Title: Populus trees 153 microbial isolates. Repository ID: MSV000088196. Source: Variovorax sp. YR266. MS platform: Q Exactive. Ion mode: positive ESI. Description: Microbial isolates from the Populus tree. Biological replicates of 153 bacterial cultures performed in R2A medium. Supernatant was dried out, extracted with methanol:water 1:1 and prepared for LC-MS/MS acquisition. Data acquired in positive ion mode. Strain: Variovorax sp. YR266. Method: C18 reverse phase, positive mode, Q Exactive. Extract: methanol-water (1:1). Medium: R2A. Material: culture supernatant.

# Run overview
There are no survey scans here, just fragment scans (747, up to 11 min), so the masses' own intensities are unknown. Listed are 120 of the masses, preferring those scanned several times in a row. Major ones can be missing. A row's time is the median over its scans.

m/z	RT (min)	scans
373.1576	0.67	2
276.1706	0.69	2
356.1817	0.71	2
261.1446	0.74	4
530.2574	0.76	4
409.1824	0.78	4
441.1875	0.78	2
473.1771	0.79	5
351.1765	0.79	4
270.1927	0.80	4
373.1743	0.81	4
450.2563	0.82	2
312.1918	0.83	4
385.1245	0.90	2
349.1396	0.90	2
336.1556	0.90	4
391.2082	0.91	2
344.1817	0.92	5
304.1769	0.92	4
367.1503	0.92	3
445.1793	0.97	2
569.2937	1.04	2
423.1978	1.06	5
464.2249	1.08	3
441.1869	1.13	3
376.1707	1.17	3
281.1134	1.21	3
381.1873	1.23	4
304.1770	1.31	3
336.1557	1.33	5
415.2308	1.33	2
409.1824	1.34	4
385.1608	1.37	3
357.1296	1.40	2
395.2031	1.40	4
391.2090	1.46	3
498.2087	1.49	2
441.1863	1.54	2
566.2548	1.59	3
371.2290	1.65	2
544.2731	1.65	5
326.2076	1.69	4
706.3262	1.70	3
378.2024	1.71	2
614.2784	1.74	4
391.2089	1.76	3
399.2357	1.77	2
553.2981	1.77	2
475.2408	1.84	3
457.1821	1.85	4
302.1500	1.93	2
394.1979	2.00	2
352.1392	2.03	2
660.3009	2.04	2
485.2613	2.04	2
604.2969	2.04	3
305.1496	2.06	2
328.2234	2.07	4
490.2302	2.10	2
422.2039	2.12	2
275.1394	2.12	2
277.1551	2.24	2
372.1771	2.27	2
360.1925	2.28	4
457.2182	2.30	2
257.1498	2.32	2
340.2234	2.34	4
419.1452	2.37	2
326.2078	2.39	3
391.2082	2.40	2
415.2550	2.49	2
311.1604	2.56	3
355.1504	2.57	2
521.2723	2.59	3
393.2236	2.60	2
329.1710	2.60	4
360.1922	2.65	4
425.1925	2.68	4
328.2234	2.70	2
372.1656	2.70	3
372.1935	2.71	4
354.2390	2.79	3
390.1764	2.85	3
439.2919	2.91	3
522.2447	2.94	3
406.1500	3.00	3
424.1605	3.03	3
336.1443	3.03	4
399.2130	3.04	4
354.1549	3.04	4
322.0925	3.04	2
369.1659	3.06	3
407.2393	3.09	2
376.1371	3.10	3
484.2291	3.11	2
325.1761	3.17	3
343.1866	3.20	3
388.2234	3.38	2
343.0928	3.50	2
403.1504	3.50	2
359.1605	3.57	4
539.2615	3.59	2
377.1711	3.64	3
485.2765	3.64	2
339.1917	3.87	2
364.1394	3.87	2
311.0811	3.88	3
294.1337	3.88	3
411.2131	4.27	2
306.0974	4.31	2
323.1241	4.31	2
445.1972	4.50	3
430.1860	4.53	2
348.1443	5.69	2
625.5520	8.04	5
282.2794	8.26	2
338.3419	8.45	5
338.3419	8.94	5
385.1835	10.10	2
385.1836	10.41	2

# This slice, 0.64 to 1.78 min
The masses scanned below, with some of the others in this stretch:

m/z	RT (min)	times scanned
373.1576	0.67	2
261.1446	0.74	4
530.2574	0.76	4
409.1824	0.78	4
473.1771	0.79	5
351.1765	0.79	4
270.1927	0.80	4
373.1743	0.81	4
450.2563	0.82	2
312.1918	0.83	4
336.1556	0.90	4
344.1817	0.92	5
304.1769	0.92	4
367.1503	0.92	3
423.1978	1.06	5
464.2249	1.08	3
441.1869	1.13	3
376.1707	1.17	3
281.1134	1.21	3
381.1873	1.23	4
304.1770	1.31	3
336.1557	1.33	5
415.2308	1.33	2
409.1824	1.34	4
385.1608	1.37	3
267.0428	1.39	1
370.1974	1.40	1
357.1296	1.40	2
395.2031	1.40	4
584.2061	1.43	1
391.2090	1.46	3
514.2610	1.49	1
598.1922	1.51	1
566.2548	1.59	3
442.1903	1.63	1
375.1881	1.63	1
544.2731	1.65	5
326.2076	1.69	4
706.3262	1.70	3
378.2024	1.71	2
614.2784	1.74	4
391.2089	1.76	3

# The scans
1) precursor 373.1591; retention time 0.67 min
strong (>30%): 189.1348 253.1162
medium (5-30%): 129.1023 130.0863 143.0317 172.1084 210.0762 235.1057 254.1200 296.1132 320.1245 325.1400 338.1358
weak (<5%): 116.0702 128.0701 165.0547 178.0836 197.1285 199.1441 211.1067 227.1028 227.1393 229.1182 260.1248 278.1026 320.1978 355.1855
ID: Tentative composition C14H26N2NaO8+.
Peak formulas, by exact mass:
  296.1132 C14H18NO6+
  253.1162 C10H18N2NaO4+
  235.1057 C10H16N2NaO3+
  143.0317 C4H8NaO4+
  130.0863 C6H12NO2+
  129.1023 C6H13N2O+

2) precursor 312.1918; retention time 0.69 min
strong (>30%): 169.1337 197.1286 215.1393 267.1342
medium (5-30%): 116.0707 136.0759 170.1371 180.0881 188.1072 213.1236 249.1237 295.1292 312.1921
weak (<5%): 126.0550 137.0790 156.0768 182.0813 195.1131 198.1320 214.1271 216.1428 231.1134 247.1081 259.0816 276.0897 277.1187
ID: Likely Val-pro-pro, CC(C)C(N)C(=O)N1CCCC1C(=O)N1CCCC1C(=O)O or a close isomer (C15H25N3O4, [M+H]+). A better scan would help confirm this.
Possible structures for C15H25N3O4 [M+H]+ (probability):
  Val-pro-pro, CC(C)C(N)C(=O)N1CCCC1C(=O)N1CCCC1C(=O)O 16%
  none of these 84%
Peak formulas, by exact mass:
  312.1921 C15H26N3O4+ precursor
  267.1342 C13H19N2O4+ (C2H7N lost)
  249.1237 C13H17N2O3+
  215.1393 C10H19N2O3+ (C5H7NO lost)
  213.1236 C10H17N2O3+ (C5H9NO lost)
  197.1286 C10H17N2O2+
  188.1072 C12H14NO+
  182.0813 C9H12NO3+
  169.1337 C9H17N2O+
  136.0759 C8H10NO+
  116.0707 C5H10NO2+

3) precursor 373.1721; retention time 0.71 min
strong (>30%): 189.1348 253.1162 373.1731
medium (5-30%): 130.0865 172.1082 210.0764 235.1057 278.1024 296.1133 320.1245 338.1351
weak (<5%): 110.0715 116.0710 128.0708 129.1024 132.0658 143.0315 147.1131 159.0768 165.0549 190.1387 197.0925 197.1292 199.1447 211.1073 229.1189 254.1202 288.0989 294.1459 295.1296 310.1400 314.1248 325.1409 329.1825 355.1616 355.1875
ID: Neutral losses: H2O + NH3 to 338.1351. By mass alone: 172.1082 C7H14N3O2+, 130.0865 C6H12NO2+, 129.1024 C6H13N2O+. Ranked ion formulas (unconfirmed): C15H25N4O7+, score 0.44. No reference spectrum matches.

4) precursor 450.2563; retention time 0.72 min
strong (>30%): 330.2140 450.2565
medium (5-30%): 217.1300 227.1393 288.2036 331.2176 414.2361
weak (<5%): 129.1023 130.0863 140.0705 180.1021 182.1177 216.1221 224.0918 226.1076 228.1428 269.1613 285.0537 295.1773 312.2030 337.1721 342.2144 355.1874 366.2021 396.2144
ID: No formula scored well. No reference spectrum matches.

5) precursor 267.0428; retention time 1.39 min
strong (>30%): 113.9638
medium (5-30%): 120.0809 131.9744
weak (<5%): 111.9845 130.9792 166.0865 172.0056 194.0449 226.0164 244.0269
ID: Likely iron adduct ion: FeC10H15N2O3+. A better scan would help confirm this.

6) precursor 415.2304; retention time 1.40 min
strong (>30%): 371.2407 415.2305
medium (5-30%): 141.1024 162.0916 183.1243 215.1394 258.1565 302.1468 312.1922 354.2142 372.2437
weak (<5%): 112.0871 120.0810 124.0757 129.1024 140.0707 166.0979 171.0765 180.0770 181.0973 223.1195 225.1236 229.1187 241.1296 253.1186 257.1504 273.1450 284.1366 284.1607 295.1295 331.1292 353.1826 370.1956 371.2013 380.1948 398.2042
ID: Neutral losses: CO2 to 371.2407. Ranked ion formulas (unconfirmed): C17H31N6O6+, score 0.60. Top candidate: [M+H]+ of C17H30N6O6. Under C17H31N6O6+: assigned product ions: 398.2042 C17H28N5O6+, 371.2407 C16H31N6O4+, 354.2142 C16H28N5O4+, 312.1922 C15H26N3O4+, 302.1468 C11H20N5O5+, 295.1295 C14H19N2O5+, 284.1607 C13H22N3O4+, 273.1450 C12H21N2O5+, 258.1565 C10H20N5O3+, 253.1186 C12H17N2O4+, 241.1296 C10H17N4O3+, 229.1187 C10H17N2O4+, 225.1236 C11H17N2O3+, 223.1195 C10H15N4O2+, 215.1394 C10H19N2O3+, 183.1243 C8H15N4O+, 162.0916 C10H12NO+, 141.1024 C7H13N2O+, 140.0707 C7H10NO2+, 129.1024 C6H13N2O+. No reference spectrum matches.

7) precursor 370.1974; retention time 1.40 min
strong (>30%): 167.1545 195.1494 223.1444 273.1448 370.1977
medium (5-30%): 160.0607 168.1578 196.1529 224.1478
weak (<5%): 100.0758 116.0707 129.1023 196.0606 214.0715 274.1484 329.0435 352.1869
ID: C17H28N3O6+; most likely C17H27N3O6 as [M+H]+. No structure assigned.
Peak formulas, by exact mass:
  370.1977 C17H28N3O6+ precursor
  273.1448 C12H21N2O5+ (C5H7NO lost)
  223.1444 C12H19N2O2+
  195.1494 C11H19N2O+
  167.1545 C10H19N2+
  160.0607 C6H10NO4+
  129.1023 C6H13N2O+

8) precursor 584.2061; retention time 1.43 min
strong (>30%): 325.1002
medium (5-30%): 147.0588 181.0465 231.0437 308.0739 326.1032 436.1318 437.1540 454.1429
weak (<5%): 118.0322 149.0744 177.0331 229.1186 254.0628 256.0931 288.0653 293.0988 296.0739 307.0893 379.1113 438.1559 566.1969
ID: Tentative composition C21H38N5O10S2+.
Peak formulas, by exact mass:
  566.1969 C21H36N5O9S2+ (H2O lost)
  454.1429 C15H28N5O7S2+
  149.0744 C5H13N2OS+
  147.0588 C5H11N2OS+

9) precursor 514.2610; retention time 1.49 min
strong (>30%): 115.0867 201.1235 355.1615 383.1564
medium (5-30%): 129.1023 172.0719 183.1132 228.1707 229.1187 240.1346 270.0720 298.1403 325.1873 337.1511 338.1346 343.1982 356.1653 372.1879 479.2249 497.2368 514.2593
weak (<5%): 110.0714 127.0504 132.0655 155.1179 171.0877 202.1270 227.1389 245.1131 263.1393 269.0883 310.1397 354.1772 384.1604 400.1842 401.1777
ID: Ranked ion formulas (unconfirmed): C20H40N3O12+, score 0.75. Under C20H40N3O12+: fragments: 479.2249 C20H35N2O11+, 401.1777 C14H29N2O11+, 383.1564 C15H27O11+, 372.1879 C14H30NO10+, 355.1615 C14H27O10+, 354.1772 C14H28NO9+, 325.1873 C14H29O8+, 270.0720 C10H12N3O6+, 263.1393 C14H19N2O3+, 245.1131 C10H17N2O5+, 240.1346 C11H18N3O3+, 229.1187 C10H17N2O4+, 228.1707 C11H22N3O2+, 201.1235 C9H17N2O3+, 183.1132 C9H15N2O2+, 172.0719 C6H10N3O3+, 155.1179 C8H15N2O+, 129.1023 C6H13N2O+, 115.0867 C5H11N2O+, 110.0714 C5H8N3+. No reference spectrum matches.

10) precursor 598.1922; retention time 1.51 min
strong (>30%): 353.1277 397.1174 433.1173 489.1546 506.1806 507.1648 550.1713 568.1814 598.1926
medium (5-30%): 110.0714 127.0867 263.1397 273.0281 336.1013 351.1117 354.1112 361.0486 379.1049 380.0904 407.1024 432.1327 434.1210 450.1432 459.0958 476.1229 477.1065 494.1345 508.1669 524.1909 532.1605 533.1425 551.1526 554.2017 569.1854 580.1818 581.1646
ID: Neutral losses: H2O to 580.1818, CH2O to 568.1814, C2H2O3 to 524.1909. By mass alone: 127.0867 C6H11N2O+, 110.0714 C5H8N3+. Ranked ion formulas (unconfirmed): C22H36N3O14S+, score 0.15. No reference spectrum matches.

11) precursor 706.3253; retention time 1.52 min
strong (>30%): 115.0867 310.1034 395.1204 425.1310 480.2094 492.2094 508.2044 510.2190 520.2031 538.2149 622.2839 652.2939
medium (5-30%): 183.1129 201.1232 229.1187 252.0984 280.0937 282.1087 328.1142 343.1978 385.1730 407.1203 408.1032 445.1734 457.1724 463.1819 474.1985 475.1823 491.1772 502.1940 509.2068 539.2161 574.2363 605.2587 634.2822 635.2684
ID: Neutral losses: 3 H2O to 652.2939. By mass alone: 115.0867 C5H11N2O+. No formula scored well. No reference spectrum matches.

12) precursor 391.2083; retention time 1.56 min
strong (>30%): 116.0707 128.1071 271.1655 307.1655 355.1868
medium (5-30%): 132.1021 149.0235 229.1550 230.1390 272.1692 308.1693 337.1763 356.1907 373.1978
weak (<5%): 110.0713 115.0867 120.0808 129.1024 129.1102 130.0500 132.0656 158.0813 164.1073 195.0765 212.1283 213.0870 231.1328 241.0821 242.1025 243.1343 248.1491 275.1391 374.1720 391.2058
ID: Tentative composition C17H31N2O8+. A better scan would help confirm this.
Peak formulas, by exact mass:
  391.2058 C17H31N2O8+ precursor
  373.1978 C17H29N2O7+ (H2O lost)
  355.1868 C17H27N2O6+ (2 H2O lost)
  337.1763 C17H25N2O5+ (3 H2O lost)
  307.1655 C16H23N2O4+
  275.1391 C15H19N2O3+
  271.1655 C13H23N2O4+
  248.1491 C11H22NO5+
  230.1390 C11H20NO4+
  229.1550 C11H21N2O3+
  149.0235 C8H5O3+
  132.1021 C6H14NO2+
  132.0656 C5H10NO3+
  129.1024 C6H13N2O+
  128.1071 C7H14NO+
  116.0707 C5H10NO2+

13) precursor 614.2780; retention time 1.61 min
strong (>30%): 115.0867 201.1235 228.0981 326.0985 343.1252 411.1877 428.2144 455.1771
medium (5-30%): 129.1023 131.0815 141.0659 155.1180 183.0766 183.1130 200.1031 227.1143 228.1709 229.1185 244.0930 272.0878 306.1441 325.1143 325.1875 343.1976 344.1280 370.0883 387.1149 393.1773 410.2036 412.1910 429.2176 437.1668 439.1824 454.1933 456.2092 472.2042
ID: By mass alone: 155.1180 C8H15N2O+, 141.0659 C6H9N2O2+, 131.0815 C5H11N2O2+, 129.1023 C6H13N2O+, 115.0867 C5H11N2O+. No formula scored well. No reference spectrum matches.

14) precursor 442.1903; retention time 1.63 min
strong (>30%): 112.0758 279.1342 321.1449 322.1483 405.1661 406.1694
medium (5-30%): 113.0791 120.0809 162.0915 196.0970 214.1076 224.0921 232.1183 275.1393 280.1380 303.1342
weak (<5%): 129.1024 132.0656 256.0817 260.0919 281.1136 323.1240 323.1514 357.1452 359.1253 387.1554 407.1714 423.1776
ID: Tentative composition C20H29N2O9+. What was isolated is the M+1 isotope of that ion.

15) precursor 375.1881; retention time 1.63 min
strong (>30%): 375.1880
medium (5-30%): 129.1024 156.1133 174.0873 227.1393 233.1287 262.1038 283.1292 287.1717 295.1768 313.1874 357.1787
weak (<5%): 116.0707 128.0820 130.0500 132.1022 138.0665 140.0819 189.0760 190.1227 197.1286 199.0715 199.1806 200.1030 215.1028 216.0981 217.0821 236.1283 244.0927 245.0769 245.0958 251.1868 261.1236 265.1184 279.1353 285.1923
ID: Tentative composition C15H27N4O7+.
Peak formulas, by exact mass:
  375.1880 C15H27N4O7+ precursor
  313.1874 C14H25N4O4+ (CH2O3 lost)
  295.1768 C14H23N4O3+ (CH4O4 lost)
  287.1717 C12H23N4O4+ (C3H4O3 lost)
  285.1923 C13H25N4O3+ (C2H2O4 lost)
  283.1292 C13H19N2O5+ (C2H8N2O2 lost)
  279.1353 C14H19N2O4+
  265.1184 C13H17N2O4+
  262.1038 C9H16N3O6+
  261.1236 C14H17N2O3+
  251.1868 C13H23N4O+
  245.0769 C9H13N2O6+
  244.0927 C9H14N3O5+
  236.1283 C13H18NO3+
  233.1287 C13H17N2O2+
  227.1393 C11H19N2O3+
  217.0821 C8H13N2O5+
  216.0981 C8H14N3O4+
  215.1028 C9H15N2O4+
  200.1030 C8H14N3O3+
  199.1806 C11H23N2O+
  199.0715 C8H11N2O4+
  197.1286 C10H17N2O2+
  190.1227 C12H16NO+
  189.0760 C8H13O5+
  174.0873 C6H12N3O3+
  156.1133 C7H14N3O+
  140.0819 C6H10N3O+
  138.0665 C6H8N3O+
  132.1022 C6H14NO2+
  130.0500 C5H8NO3+
  129.1024 C6H13N2O+
  128.0820 C5H10N3O+
  116.0707 C5H10NO2+

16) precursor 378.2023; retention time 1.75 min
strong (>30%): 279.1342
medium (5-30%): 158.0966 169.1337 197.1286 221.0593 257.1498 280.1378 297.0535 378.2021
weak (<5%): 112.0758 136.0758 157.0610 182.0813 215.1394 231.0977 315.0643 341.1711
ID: [M+H]+ of C19H27N3O5; a weak lead is Val-Pro-Tyr, CC(C)C(N)C(=O)N1CCCC1C(=O)NC(Cc1ccc(O)cc1)C(=O)O or something close to it. Class: Carboxylic acids and derivatives.
Peak formulas, by exact mass:
  378.2021 C19H28N3O5+ precursor
  279.1342 C14H19N2O4+ (C5H9NO lost)
  257.1498 C12H21N2O4+
  215.1394 C10H19N2O3+
  197.1286 C10H17N2O2+
  169.1337 C9H17N2O+
  158.0966 C11H12N+
  112.0758 C6H10NO+

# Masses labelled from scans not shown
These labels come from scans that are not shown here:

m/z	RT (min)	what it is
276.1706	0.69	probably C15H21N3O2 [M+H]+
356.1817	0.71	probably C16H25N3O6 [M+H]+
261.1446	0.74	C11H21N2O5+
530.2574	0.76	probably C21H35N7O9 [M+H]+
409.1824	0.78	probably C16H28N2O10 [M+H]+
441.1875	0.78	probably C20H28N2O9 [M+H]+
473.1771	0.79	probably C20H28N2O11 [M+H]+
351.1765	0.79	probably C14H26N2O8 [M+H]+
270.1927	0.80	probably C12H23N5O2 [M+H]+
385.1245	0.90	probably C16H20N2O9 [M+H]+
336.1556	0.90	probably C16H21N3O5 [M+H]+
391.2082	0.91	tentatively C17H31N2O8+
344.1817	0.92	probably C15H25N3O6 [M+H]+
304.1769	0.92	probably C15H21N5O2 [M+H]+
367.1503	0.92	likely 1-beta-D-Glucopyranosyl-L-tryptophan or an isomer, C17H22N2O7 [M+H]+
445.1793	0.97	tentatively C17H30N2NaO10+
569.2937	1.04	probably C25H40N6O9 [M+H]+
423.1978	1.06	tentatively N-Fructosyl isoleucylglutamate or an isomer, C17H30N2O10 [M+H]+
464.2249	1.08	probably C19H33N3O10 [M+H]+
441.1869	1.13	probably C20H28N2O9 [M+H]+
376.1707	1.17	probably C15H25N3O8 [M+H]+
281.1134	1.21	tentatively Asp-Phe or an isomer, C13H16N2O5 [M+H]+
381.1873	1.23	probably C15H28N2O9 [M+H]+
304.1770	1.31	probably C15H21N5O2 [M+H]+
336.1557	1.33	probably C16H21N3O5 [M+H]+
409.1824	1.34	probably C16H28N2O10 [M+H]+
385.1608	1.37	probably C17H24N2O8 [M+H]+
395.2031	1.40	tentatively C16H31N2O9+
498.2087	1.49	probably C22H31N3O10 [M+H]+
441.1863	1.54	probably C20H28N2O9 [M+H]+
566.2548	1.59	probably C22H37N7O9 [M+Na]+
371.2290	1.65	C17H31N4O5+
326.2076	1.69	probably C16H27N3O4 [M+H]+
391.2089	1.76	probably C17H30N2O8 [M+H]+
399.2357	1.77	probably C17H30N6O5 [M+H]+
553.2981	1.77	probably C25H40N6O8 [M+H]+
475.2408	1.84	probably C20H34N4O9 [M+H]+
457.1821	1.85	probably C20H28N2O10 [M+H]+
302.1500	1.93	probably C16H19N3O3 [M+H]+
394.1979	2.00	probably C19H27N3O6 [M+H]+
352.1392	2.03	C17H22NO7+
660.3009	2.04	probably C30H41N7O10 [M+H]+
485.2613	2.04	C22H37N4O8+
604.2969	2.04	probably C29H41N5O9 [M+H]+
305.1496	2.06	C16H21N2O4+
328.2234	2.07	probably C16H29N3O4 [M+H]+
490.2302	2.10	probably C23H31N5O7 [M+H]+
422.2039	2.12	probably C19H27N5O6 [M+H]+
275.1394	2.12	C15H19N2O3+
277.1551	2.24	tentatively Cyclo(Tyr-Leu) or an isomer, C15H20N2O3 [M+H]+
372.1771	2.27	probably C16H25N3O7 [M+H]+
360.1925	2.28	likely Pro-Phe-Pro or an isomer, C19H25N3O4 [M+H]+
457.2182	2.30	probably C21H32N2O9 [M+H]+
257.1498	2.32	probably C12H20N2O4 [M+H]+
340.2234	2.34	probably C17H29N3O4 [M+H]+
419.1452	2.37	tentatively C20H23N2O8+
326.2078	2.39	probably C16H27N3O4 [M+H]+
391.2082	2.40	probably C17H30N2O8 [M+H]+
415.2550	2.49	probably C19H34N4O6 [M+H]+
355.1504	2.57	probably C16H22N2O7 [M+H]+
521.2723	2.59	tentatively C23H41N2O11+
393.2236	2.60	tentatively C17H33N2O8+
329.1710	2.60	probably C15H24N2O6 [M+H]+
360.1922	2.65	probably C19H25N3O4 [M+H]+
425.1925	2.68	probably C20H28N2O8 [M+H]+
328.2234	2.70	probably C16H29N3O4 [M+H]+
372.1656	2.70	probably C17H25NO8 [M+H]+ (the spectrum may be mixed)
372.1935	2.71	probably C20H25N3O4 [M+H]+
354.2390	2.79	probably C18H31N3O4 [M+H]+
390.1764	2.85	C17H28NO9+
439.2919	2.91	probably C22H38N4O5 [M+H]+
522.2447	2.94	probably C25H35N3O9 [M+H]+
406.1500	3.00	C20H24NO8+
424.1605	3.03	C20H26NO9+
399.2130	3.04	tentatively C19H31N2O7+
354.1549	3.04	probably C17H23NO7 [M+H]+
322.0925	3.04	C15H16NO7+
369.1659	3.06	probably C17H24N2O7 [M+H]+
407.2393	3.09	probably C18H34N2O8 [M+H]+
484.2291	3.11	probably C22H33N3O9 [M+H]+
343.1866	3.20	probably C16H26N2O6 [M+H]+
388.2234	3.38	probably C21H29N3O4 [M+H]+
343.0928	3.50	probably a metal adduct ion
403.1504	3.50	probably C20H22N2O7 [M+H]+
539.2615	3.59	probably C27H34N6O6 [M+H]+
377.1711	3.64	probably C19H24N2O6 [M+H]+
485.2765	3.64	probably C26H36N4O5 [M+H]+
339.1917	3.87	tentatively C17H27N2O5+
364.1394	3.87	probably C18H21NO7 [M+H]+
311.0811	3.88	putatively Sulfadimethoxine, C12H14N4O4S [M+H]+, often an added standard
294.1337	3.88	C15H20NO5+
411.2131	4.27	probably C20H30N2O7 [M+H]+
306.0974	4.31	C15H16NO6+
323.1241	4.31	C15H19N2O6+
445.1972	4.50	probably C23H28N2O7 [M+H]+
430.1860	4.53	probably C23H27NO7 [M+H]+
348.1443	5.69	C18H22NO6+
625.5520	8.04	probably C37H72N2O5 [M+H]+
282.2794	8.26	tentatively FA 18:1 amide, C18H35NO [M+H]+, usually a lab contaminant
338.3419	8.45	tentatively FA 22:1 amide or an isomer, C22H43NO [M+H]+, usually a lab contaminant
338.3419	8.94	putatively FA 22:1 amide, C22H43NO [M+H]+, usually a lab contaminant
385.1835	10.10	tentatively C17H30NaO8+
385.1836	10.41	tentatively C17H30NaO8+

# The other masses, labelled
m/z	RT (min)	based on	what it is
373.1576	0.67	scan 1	tentatively C14H26N2NaO8+
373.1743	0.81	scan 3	unknown
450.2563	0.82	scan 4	unknown
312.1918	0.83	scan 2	likely Val-pro-pro or an isomer, C15H25N3O4 [M+H]+
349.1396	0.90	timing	probably [M+H-H2O]+ of the molecule that gives 367.1503 (likely 1-beta-D-Glucopyranosyl-L-tryptophan or an isomer)
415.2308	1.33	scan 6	unknown
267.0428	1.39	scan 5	probably an iron adduct ion
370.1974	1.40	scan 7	probably C17H27N3O6 [M+H]+
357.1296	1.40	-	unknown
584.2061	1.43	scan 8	tentatively C21H38N5O10S2+
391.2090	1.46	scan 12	tentatively C17H31N2O8+
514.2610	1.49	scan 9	unknown
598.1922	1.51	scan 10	unknown
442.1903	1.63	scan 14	perhaps an isotope peak of C20H29N2O9+
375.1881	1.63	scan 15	tentatively C15H27N4O7+
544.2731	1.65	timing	probably [M+H]+ of the molecule that gives 566.2548 (C22H37N7O9)
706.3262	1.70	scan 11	unknown
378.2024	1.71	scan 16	tentatively Val-Pro-Tyr or an isomer, C19H27N3O5 [M+H]+
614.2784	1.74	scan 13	unknown
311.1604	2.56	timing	probably [M+H-H2O]+ of the molecule that gives 329.1710 (C15H24N2O6)
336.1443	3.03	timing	probably [M+H-H2O]+ of the molecule that gives 354.1549 (C17H23NO7)
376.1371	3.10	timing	probably [M+Na]+ of the molecule that gives 354.1549 (C17H23NO7)
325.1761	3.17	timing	probably [M+H-H2O]+ of the molecule that gives 343.1866 (C16H26N2O6)
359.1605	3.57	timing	probably [M+H-H2O]+ of the molecule that gives 377.1711 (C19H24N2O6)

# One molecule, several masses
- At 0.92 min, 2 masses probably come from one molecule, likely 1-beta-D-Glucopyranosyl-L-tryptophan or an isomer (C17H22N2O7): 367.1503 [M+H]+ and 349.1396 [M+H-H2O]+.
- At 1.59 min, 2 masses probably come from one molecule, C22H37N7O9: 566.2548 [M+Na]+ and 544.2731 [M+H]+.
- At 2.60 min, 2 masses probably come from one molecule, C15H24N2O6: 329.1710 [M+H]+ and 311.1604 [M+H-H2O]+.
- At 3.04 min, 3 masses probably come from one molecule, C17H23NO7: 354.1549 [M+H]+, 376.1371 [M+Na]+ and 336.1443 [M+H-H2O]+.
- At 3.20 min, 2 masses probably come from one molecule, C16H26N2O6: 343.1866 [M+H]+ and 325.1761 [M+H-H2O]+.
- At 3.64 min, 2 masses probably come from one molecule, C19H24N2O6: 377.1711 [M+H]+ and 359.1605 [M+H-H2O]+.